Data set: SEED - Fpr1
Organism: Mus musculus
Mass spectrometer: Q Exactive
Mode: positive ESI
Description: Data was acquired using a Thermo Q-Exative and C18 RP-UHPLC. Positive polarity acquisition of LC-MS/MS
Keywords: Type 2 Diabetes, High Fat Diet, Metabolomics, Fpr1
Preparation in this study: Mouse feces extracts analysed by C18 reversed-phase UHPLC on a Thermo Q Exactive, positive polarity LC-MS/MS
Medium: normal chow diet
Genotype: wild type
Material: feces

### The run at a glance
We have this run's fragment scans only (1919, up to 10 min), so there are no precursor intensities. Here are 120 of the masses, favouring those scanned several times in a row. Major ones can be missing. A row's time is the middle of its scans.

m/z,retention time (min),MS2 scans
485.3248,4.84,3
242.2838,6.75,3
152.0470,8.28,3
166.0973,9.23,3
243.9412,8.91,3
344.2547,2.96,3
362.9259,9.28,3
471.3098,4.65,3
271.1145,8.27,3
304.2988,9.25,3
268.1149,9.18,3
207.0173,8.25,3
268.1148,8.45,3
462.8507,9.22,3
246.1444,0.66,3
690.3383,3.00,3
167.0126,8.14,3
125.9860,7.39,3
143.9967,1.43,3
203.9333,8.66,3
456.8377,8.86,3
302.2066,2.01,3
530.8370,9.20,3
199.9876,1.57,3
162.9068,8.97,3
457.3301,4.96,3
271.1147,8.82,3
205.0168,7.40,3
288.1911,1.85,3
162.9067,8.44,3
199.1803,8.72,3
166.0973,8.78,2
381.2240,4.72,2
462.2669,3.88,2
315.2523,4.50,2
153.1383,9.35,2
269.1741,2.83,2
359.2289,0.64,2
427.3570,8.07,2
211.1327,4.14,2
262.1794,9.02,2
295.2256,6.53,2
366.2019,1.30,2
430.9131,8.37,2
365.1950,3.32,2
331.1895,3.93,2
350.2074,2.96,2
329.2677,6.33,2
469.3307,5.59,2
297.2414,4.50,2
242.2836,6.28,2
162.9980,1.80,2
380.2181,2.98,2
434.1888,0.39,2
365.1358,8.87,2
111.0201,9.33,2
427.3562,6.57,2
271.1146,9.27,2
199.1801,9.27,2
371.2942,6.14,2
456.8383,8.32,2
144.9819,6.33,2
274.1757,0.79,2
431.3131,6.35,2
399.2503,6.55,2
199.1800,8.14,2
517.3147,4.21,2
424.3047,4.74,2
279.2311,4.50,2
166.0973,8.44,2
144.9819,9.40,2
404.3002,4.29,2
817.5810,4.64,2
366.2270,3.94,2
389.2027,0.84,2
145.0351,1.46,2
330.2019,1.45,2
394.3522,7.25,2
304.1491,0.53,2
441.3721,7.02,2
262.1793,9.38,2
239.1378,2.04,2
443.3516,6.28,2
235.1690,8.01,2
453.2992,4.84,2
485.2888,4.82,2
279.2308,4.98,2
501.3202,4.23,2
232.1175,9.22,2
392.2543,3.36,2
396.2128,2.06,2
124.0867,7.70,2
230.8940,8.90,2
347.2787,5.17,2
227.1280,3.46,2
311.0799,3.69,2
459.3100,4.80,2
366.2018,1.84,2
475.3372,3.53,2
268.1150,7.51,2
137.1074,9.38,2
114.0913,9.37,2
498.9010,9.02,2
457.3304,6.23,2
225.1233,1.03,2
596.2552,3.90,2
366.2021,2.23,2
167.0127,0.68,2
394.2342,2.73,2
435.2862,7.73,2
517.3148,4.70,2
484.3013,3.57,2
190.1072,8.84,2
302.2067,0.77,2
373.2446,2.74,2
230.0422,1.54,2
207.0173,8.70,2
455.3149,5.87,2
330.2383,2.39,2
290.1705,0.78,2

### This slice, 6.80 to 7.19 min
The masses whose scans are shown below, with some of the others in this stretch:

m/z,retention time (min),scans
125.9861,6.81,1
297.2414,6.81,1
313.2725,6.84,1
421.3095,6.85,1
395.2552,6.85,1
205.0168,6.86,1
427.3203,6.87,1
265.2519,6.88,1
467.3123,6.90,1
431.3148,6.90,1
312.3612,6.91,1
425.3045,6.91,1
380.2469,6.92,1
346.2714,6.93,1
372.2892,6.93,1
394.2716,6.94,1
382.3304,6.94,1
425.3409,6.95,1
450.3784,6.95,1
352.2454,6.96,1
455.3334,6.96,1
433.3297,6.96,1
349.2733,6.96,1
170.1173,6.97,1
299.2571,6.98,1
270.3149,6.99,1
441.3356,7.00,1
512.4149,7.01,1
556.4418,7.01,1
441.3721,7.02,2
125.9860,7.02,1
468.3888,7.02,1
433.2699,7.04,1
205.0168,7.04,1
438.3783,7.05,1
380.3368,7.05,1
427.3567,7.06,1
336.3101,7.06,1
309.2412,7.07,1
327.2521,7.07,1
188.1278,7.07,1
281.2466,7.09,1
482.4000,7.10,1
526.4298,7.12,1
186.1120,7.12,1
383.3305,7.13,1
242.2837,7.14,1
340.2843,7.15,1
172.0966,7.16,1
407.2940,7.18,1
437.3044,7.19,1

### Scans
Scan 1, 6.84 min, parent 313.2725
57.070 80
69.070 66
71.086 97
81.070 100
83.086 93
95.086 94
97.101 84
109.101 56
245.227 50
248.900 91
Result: Composition C19H37O3+; not identified further. Likely class: Fatty Acyls.
Peaks:
  245.227 C18H29+
  109.101 C8H13+
  97.101 C7H13+
  95.086 C7H11+
  83.086 C6H11+
  81.070 C6H9+
  71.086 C5H11+
  69.070 C5H9+
  57.070 C4H9+

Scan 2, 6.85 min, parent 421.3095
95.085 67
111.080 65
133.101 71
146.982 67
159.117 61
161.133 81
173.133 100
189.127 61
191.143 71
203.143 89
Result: Best ion formula, uncertain: C29H41O2+.
Peaks:
  203.143 C14H19O+
  191.143 C13H19O+
  189.127 C13H17O+
  173.133 C13H17+
  161.133 C12H17+
  159.117 C12H15+
  133.101 C10H13+
  111.080 C7H11O+
  95.085 C7H11+

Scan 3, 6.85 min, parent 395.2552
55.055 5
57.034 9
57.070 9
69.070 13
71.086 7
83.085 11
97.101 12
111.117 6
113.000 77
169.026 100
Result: Tentative formulas, best first: C19H40O6P+ 0.52; C24H36NaO3+ 0.11. The first would be C19H39O6P as [M+H]+. Under C19H40O6P+: fragment formulas: 169.026 C4H10O5P+, 113.000 CH6O4P+, 111.117 C8H15+, 97.101 C7H13+, 83.085 C6H11+, 71.086 C5H11+, 69.070 C5H9+, 57.070 C4H9+, 57.034 C3H5O+, 55.055 C4H7+. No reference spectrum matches.

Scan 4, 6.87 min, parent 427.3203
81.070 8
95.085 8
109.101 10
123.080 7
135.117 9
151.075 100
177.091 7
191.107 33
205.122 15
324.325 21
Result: Composition C28H43O3+; not identified further. Likely class: Prenol lipids.
Ranked candidates for C28H42O3 [M+H]+:
  13'-Hydroxy-gamma-tocotrienol, CC(=CCCC(C)=CCCC(C)=CCCC1(C)CCc2cc(O)c(C)c(C)c2O1)CO 13%
  CC(=CCCC1(C)CCc2cc(O)c(C)c(C)c2O1)CCC=C(C)CCC(=O)C(C)C (in silico) 3%
  none of these 84%
Peaks:
  205.122 C13H17O2+
  191.107 C12H15O2+
  177.091 C11H13O2+
  151.075 C9H11O2+
  135.117 C10H15+
  123.080 C8H11O+
  109.101 C8H13+
  95.085 C7H11+
  81.070 C6H9+

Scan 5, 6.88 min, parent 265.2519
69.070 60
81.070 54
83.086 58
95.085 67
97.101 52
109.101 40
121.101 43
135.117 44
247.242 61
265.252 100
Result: Composition C18H33O+; not identified further. Likely class: Fatty Acyls.
Peaks:
  265.252 C18H33O+ precursor
  247.242 C18H31+ (loss of H2O)
  135.117 C10H15+
  121.101 C9H13+
  109.101 C8H13+
  97.101 C7H13+
  95.085 C7H11+
  83.086 C6H11+
  81.070 C6H9+
  69.070 C5H9+

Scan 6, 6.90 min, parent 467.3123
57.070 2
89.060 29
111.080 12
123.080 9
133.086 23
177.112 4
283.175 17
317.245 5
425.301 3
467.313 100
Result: C28H44NaO4+; most likely C28H44O4 as [M+Na]+. No structure assigned. Likely class: Prenol lipids. This ion alone may not settle the call.
Peaks:
  467.313 C28H44NaO4+ precursor
  425.301 C26H42NaO3+ (loss of C2H2O)
  317.245 C19H34NaO2+
  123.080 C8H11O+
  111.080 C7H11O+
  57.070 C4H9+

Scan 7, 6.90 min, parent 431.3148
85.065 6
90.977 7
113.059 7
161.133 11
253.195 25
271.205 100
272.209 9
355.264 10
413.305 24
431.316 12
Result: Composition C27H43O4+; not identified further. Likely class: Steroids and steroid derivatives.
Peaks:
  431.316 C27H43O4+ precursor
  413.305 C27H41O3+ (loss of H2O)
  355.264 C24H35O2+ (loss of C3H8O2)
  271.205 C19H27O+
  253.195 C19H25+
  161.133 C12H17+
  113.059 C6H9O2+
  85.065 C5H9O+

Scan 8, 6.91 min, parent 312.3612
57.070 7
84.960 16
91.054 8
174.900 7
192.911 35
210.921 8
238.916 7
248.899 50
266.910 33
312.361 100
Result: Fragments with one fitting formula: 91.054 C7H7+, 57.070 C4H9+. Commonly read as 91.054 (benzyl or tropylium), though other structures fit. Formula: undetermined. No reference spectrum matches.

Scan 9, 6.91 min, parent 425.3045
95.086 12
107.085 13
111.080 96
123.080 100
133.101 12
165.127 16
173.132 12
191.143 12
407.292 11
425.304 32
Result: Composition C28H41O3+; not identified further.
Peaks:
  425.304 C28H41O3+ precursor
  191.143 C13H19O+
  173.132 C13H17+
  165.127 C11H17O+
  133.101 C10H13+
  123.080 C8H11O+
  111.080 C7H11O+
  107.085 C8H11+
  95.086 C7H11+

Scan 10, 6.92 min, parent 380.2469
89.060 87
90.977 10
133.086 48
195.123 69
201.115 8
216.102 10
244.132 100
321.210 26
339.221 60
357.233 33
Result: Fragments with one fitting formula: 133.086 C6H13O3+, 89.060 C4H9O2+. Commonly read as 133.086 (polyethylene glycol unit), 89.060 (polyethylene glycol unit), though other structures fit. Formula: undetermined. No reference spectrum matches.

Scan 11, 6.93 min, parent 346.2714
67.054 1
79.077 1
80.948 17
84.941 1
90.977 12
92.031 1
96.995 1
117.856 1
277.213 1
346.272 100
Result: Composition C20H37NNaO2+; not identified further. This ion alone may not settle the call.

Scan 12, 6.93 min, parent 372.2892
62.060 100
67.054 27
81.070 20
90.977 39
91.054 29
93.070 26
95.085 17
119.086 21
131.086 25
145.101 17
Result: Lipid: NAE 22:6 (C24H37NO2, [M+H]+). The chain is known only by its carbons and double bonds.
Peaks:
  145.101 C11H13+
  131.086 C10H11+
  119.086 C9H11+
  95.085 C7H11+
  93.070 C7H9+
  91.054 C7H7+
  81.070 C6H9+
  67.054 C5H7+
  62.060 C2H8NO+

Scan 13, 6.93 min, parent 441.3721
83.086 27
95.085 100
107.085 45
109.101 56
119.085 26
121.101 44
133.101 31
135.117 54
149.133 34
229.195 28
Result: C30H49O2+; most likely C30H48O2 as [M+H]+. No structure assigned. Likely class: Prenol lipids.
Ranked candidates:
  Soyaspongenol C, CC1(C)C=CC2(C)CCC3(C)C(=CCC4C5(C)CCC(O)C(C)(CO)C5CCC43C)C2C1 as [M+H]+ 21%
  soyasapogenol B, CC1(C)CC(O)C2(C)CCC3(C)C(=CCC4C5(C)CCC(O)C(C)(CO)C5CCC43C)C2C1 as [M+H-H2O]+ 8%
  CC1C(=O)CCC2C1(C)CCC1C2(C)CCC2(C)C3CC(C)(CO)CCC3(CO)CCC12C as [M+H-H2O]+ 3%
  none of these 68%
Peaks:
  229.195 C17H25+
  149.133 C11H17+
  135.117 C10H15+
  133.101 C10H13+
  121.101 C9H13+
  119.085 C9H11+
  109.101 C8H13+
  107.085 C8H11+
  95.085 C7H11+
  83.086 C6H11+

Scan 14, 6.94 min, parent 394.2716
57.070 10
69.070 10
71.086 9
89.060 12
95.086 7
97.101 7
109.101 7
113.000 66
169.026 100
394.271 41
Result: Elutes with scan 12, and together they fit one molecule, C24H37NO2, as [M+H]+ there and [M+Na]+ here. Probably NAE 22:6, C24H37NO2, as [M+Na]+. This ion alone may not settle the call.
Peaks:
  394.271 C24H37NNaO2+ precursor
  169.026 C9H6NaO2+
  109.101 C8H13+
  97.101 C7H13+
  95.086 C7H11+
  71.086 C5H11+
  69.070 C5H9+
  57.070 C4H9+

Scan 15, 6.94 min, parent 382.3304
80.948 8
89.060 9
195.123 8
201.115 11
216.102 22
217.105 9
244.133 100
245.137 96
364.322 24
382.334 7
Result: Best ion formula, uncertain: C23H44NO3+. A better scan would help confirm this. Some main peaks are unassigned, so the spectrum may be mixed.

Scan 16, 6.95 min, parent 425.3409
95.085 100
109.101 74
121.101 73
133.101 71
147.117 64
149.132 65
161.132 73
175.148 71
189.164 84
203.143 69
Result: Composition C29H45O2+; not identified further.
Peaks:
  203.143 C14H19O+
  189.164 C14H21+
  175.148 C13H19+
  161.132 C12H17+
  149.132 C11H17+
  147.117 C11H15+
  133.101 C10H13+
  121.101 C9H13+
  109.101 C8H13+
  95.085 C7H11+

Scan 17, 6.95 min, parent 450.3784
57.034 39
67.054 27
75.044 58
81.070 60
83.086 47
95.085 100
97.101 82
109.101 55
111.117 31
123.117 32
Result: C24H52NO6+; most likely C24H48O6 as [M+NH4]+. No structure assigned. Likely class: Fatty Acyls.
Peaks:
  123.117 C9H15+
  111.117 C8H15+
  109.101 C8H13+
  97.101 C7H13+
  95.085 C7H11+
  83.086 C6H11+
  81.070 C6H9+
  75.044 C3H7O2+
  67.054 C5H7+
  57.034 C3H5O+

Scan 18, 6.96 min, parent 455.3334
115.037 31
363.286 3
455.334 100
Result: Comes out with scan 17, and the two masses fit one molecule, C24H48O6, as [M+NH4]+ there and [M+Na]+ here. The ion is then C24H48NaO6+.
Peaks:
  455.334 C24H48NaO6+ precursor
  363.286 C21H40NaO3+ (loss of C3H8O3)
  115.037 C3H8NaO3+

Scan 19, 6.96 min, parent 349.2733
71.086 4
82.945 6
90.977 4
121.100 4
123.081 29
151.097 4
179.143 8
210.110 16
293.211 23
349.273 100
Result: Composition C22H37O3+; not identified further. A better scan would help confirm this.
Ranked candidates for C22H36O3 [M+H]+:
  12,15-Epoxy-13,14-dimethyleicosa-10,12,14-trienoic acid, CCCCCc1oc(C=CCCCCCCCCC(=O)O)c(C)c1C 37%
  none of these 63%
Peaks:
  349.273 C22H37O3+ precursor
  293.211 C18H29O3+ (loss of C4H8)
  179.143 C12H19O+
  123.081 C8H11O+
  121.100 C9H13+
  71.086 C5H11+

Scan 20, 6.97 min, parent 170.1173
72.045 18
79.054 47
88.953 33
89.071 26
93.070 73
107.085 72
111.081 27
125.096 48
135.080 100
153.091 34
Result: Composition C9H16NO2+; not identified further.
Peaks:
  153.091 C9H13O2+ (loss of NH3)
  135.080 C9H11O+ (loss of H2O + NH3)
  125.096 C8H13O+ (loss of CH3NO)
  111.081 C7H11O+ (loss of C2H5NO)
  107.085 C8H11+ (loss of CH5NO2)
  93.070 C7H9+ (loss of C2H7NO2)
  79.054 C6H7+ (loss of C3H9NO2)
  72.045 C3H6NO+ (loss of C6H10O)

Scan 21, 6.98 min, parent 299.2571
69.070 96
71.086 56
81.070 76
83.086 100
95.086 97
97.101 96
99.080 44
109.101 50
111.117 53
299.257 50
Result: Composition C18H35O3+; not identified further.
Peaks:
  299.257 C18H35O3+ precursor
  111.117 C8H15+
  109.101 C8H13+
  99.080 C6H11O+
  97.101 C7H13+
  95.086 C7H11+
  83.086 C6H11+
  81.070 C6H9+
  71.086 C5H11+
  69.070 C5H9+

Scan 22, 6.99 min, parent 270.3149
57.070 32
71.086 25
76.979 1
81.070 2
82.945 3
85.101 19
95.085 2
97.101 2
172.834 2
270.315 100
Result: Composition C18H40N+; not identified further. Likely class: Organonitrogen compounds.
Peaks:
  270.315 C18H40N+ precursor
  97.101 C7H13+
  85.101 C6H13+
  71.086 C5H11+
  57.070 C4H9+

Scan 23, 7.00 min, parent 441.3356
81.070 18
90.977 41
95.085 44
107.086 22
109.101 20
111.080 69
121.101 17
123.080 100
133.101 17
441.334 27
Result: Composition C29H45O3+; not identified further.
Peaks:
  441.334 C29H45O3+ precursor
  133.101 C10H13+
  123.080 C8H11O+
  121.101 C9H13+
  111.080 C7H11O+
  109.101 C8H13+
  107.086 C8H11+
  95.085 C7H11+
  81.070 C6H9+

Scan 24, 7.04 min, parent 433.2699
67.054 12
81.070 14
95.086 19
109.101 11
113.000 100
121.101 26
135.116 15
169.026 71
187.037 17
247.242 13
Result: C22H42O6P+; most likely C22H41O6P as [M+H]+. No structure assigned.
Ranked candidates:
  CCCCCCCCC=CCCCCCCCC(=O)OCC1COP(=O)(OC)O1 as [M+H]+ 26%
  CCCCCC=CCC=CCCCCCCC=COCC(O)COP(=O)(O)OC as [M+H]+ (in silico) 9%
  CCCCCCCCC=CCCCCCCCC(=O)OCC(O)COP(=O)(O)OC as [M+H-H2O]+ 3%
  none of these 62%
Peaks:
  247.242 C18H31+
  187.037 C4H12O6P+
  169.026 C4H10O5P+
  135.116 C10H15+
  121.101 C9H13+
  113.000 CH6O4P+
  109.101 C8H13+
  95.086 C7H11+
  81.070 C6H9+
  67.054 C5H7+

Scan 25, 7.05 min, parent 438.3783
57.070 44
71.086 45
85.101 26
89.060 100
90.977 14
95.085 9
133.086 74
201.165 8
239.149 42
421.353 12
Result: C23H52NO6+; most likely C23H48O6 as [M+NH4]+. No structure assigned.
Peaks:
  421.353 C23H49O6+ (loss of NH3)
  239.149 C10H23O6+
  95.085 C7H11+
  85.101 C6H13+
  71.086 C5H11+
  57.070 C4H9+

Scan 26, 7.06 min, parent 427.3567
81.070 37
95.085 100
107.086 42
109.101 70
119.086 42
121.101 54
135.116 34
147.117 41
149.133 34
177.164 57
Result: Composition C29H47O2+; not identified further.
Peaks:
  177.164 C13H21+
  149.133 C11H17+
  147.117 C11H15+
  135.116 C10H15+
  121.101 C9H13+
  119.086 C9H11+
  109.101 C8H13+
  107.086 C8H11+
  95.085 C7H11+
  81.070 C6H9+

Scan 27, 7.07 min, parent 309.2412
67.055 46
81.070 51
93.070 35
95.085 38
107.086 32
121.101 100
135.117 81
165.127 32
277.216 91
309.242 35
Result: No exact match. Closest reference: FA 18:1;O methyl ester ([M+H-H2O]+ 295.2632), shifted by +13.9793 (+O -H2). That gives C19H33O3+. Suggests CH2 oxidized to a carbonyl. Treat the relationship as a lead only.
Peaks:
  309.242 C19H33O3+ precursor
  277.216 C18H29O2+ (loss of CH4O)
  165.127 C11H17O+
  135.117 C10H15+
  121.101 C9H13+
  107.086 C8H11+
  95.085 C7H11+
  93.070 C7H9+
  81.070 C6H9+
  67.055 C5H7+

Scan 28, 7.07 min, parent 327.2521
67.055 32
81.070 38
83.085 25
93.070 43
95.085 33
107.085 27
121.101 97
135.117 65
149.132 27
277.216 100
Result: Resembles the [M+H-H2O]+ spectrum of FA 18:1;O methyl ester (m/z 295.2632); the precursor differs by +O2. That gives C19H35O4+. The link is tentative.
Peaks:
  277.216 C18H29O2+
  149.132 C11H17+
  135.117 C10H15+
  121.101 C9H13+
  107.085 C8H11+
  95.085 C7H11+
  93.070 C7H9+
  83.085 C6H11+
  81.070 C6H9+
  67.055 C5H7+

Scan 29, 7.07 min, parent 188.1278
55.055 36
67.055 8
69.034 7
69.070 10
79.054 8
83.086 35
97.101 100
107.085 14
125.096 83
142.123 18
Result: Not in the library, but it fragments like Azelaic acid (O=C(O)CCCCCCCC(=O)O) offset by -0.9840 = +HN -O. Ion C9H18NO3+, neutral C9H17NO3. Probably O replaced by NH (such as acid to amide); the site is not known.
Peaks:
  142.123 C8H16NO+ (loss of CH2O2)
  125.096 C8H13O+ (loss of CH5NO2)
  107.085 C8H11+
  97.101 C7H13+ (loss of C2H5NO3)
  83.086 C6H11+
  79.054 C6H7+
  69.070 C5H9+
  69.034 C4H5O+
  67.055 C5H7+
  55.055 C4H7+

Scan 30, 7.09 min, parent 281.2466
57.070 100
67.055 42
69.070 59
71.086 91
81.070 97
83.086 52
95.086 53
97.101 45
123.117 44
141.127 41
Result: Composition C18H33O2+; not identified further. Likely class: Fatty Acyls.
Peaks:
  141.127 C9H17O+
  123.117 C9H15+
  97.101 C7H13+
  95.086 C7H11+
  83.086 C6H11+
  81.070 C6H9+
  71.086 C5H11+
  69.070 C5H9+
  67.055 C5H7+
  57.070 C4H9+

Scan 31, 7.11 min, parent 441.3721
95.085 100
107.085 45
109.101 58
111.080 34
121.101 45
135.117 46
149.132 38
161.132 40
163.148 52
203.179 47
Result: Composition C30H49O2+; not identified further. Likely class: Prenol lipids.
Peaks:
  203.179 C15H23+
  163.148 C12H19+
  161.132 C12H17+
  149.132 C11H17+
  135.117 C10H15+
  121.101 C9H13+
  111.080 C7H11O+
  109.101 C8H13+
  107.085 C8H11+
  95.085 C7H11+

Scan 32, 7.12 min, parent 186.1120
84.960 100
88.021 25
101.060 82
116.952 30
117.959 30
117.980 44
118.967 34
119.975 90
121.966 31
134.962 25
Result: Reads as inorganic or metal-containing ion. A better scan would help confirm this.

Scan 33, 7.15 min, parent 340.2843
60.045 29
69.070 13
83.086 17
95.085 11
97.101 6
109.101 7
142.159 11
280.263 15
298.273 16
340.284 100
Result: C20H38NO3+; most likely C20H37NO3 as [M+H]+. No structure assigned. Likely class: Fatty Acyls.
Peaks:
  340.284 C20H38NO3+ precursor
  298.273 C18H36NO2+ (loss of C2H2O)
  280.263 C18H34NO+ (loss of C2H4O2)
  142.159 C9H20N+
  109.101 C8H13+
  97.101 C7H13+
  95.085 C7H11+
  83.086 C6H11+
  69.070 C5H9+
  60.045 C2H6NO+

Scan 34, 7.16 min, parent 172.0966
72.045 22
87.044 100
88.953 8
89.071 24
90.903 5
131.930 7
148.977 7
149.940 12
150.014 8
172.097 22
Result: Best ion formula, uncertain: C8H14NO3+.
Peaks:
  172.097 C8H14NO3+ precursor
  87.044 C4H7O2+ (loss of C4H7NO)
  72.045 C3H6NO+

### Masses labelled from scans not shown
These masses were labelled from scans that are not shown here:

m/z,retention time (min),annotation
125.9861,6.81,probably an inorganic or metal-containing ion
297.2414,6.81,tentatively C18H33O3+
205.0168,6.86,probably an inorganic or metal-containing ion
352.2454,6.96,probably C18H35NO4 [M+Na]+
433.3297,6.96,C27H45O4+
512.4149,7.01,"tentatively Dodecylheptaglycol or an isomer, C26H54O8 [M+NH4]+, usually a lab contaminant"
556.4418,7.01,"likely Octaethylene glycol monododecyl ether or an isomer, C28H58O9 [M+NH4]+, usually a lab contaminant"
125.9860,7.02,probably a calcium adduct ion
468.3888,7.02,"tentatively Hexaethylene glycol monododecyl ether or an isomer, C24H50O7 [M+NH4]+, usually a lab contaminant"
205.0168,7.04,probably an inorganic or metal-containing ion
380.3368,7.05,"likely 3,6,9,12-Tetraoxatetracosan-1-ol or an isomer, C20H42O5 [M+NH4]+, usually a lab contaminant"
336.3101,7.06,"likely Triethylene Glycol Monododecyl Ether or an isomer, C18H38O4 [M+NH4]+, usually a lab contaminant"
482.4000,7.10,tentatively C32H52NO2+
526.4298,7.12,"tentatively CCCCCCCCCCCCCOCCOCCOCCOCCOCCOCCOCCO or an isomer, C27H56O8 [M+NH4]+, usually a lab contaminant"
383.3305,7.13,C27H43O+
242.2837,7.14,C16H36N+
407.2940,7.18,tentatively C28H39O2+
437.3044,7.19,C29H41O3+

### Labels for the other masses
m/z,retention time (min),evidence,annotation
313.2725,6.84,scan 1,C19H37O3+
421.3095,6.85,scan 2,tentatively C29H41O2+
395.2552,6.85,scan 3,not assigned
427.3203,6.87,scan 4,C28H43O3+
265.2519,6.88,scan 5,C18H33O+
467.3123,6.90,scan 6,probably C28H44O4 [M+Na]+
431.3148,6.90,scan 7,C27H43O4+
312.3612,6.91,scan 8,not assigned
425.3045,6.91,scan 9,C28H41O3+
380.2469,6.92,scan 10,not assigned
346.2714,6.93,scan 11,probably C20H37NNaO2+
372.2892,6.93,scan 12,"NAE 22:6, C24H37NO2 [M+H]+"
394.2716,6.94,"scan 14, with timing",probably [M+Na]+ of the molecule that gives 372.2892 (NAE 22:6)
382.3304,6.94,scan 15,tentatively C23H44NO3+ (the spectrum may be mixed)
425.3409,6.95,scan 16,C29H45O2+
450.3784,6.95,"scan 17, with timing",probably [M+NH4]+ of the molecule that gives 455.3334 (C24H48O6)
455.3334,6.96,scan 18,probably C24H48O6 [M+Na]+
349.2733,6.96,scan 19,probably C22H37O3+
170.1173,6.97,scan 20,C9H16NO2+
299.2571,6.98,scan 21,C18H35O3+
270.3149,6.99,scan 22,C18H40N+
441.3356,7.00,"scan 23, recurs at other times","C29H45O3+ (perhaps background, or a peak's tail)"
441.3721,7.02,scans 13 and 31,probably C30H48O2 [M+H]+
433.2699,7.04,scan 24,probably C22H41O6P [M+H]+
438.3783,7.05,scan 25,probably C23H48O6 [M+NH4]+
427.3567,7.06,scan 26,C29H47O2+
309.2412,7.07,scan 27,C19H33O3+
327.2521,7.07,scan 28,C19H35O4+
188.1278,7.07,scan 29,C9H18NO3+
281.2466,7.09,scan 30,C18H33O2+
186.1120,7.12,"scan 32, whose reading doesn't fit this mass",not assigned
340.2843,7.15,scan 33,probably C20H37NO3 [M+H]+
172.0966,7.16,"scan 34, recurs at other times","tentatively C8H14NO3+ (perhaps background, or a peak's tail)"

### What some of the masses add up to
- At 6.93 min, 2 masses probably come from one molecule, NAE 22:6 (C24H37NO2): 372.2892 [M+H]+ and 394.2716 [M+Na]+.
- At 6.96 min, 2 masses probably come from one molecule, C24H48O6: 455.3334 [M+Na]+ and 450.3784 [M+NH4]+.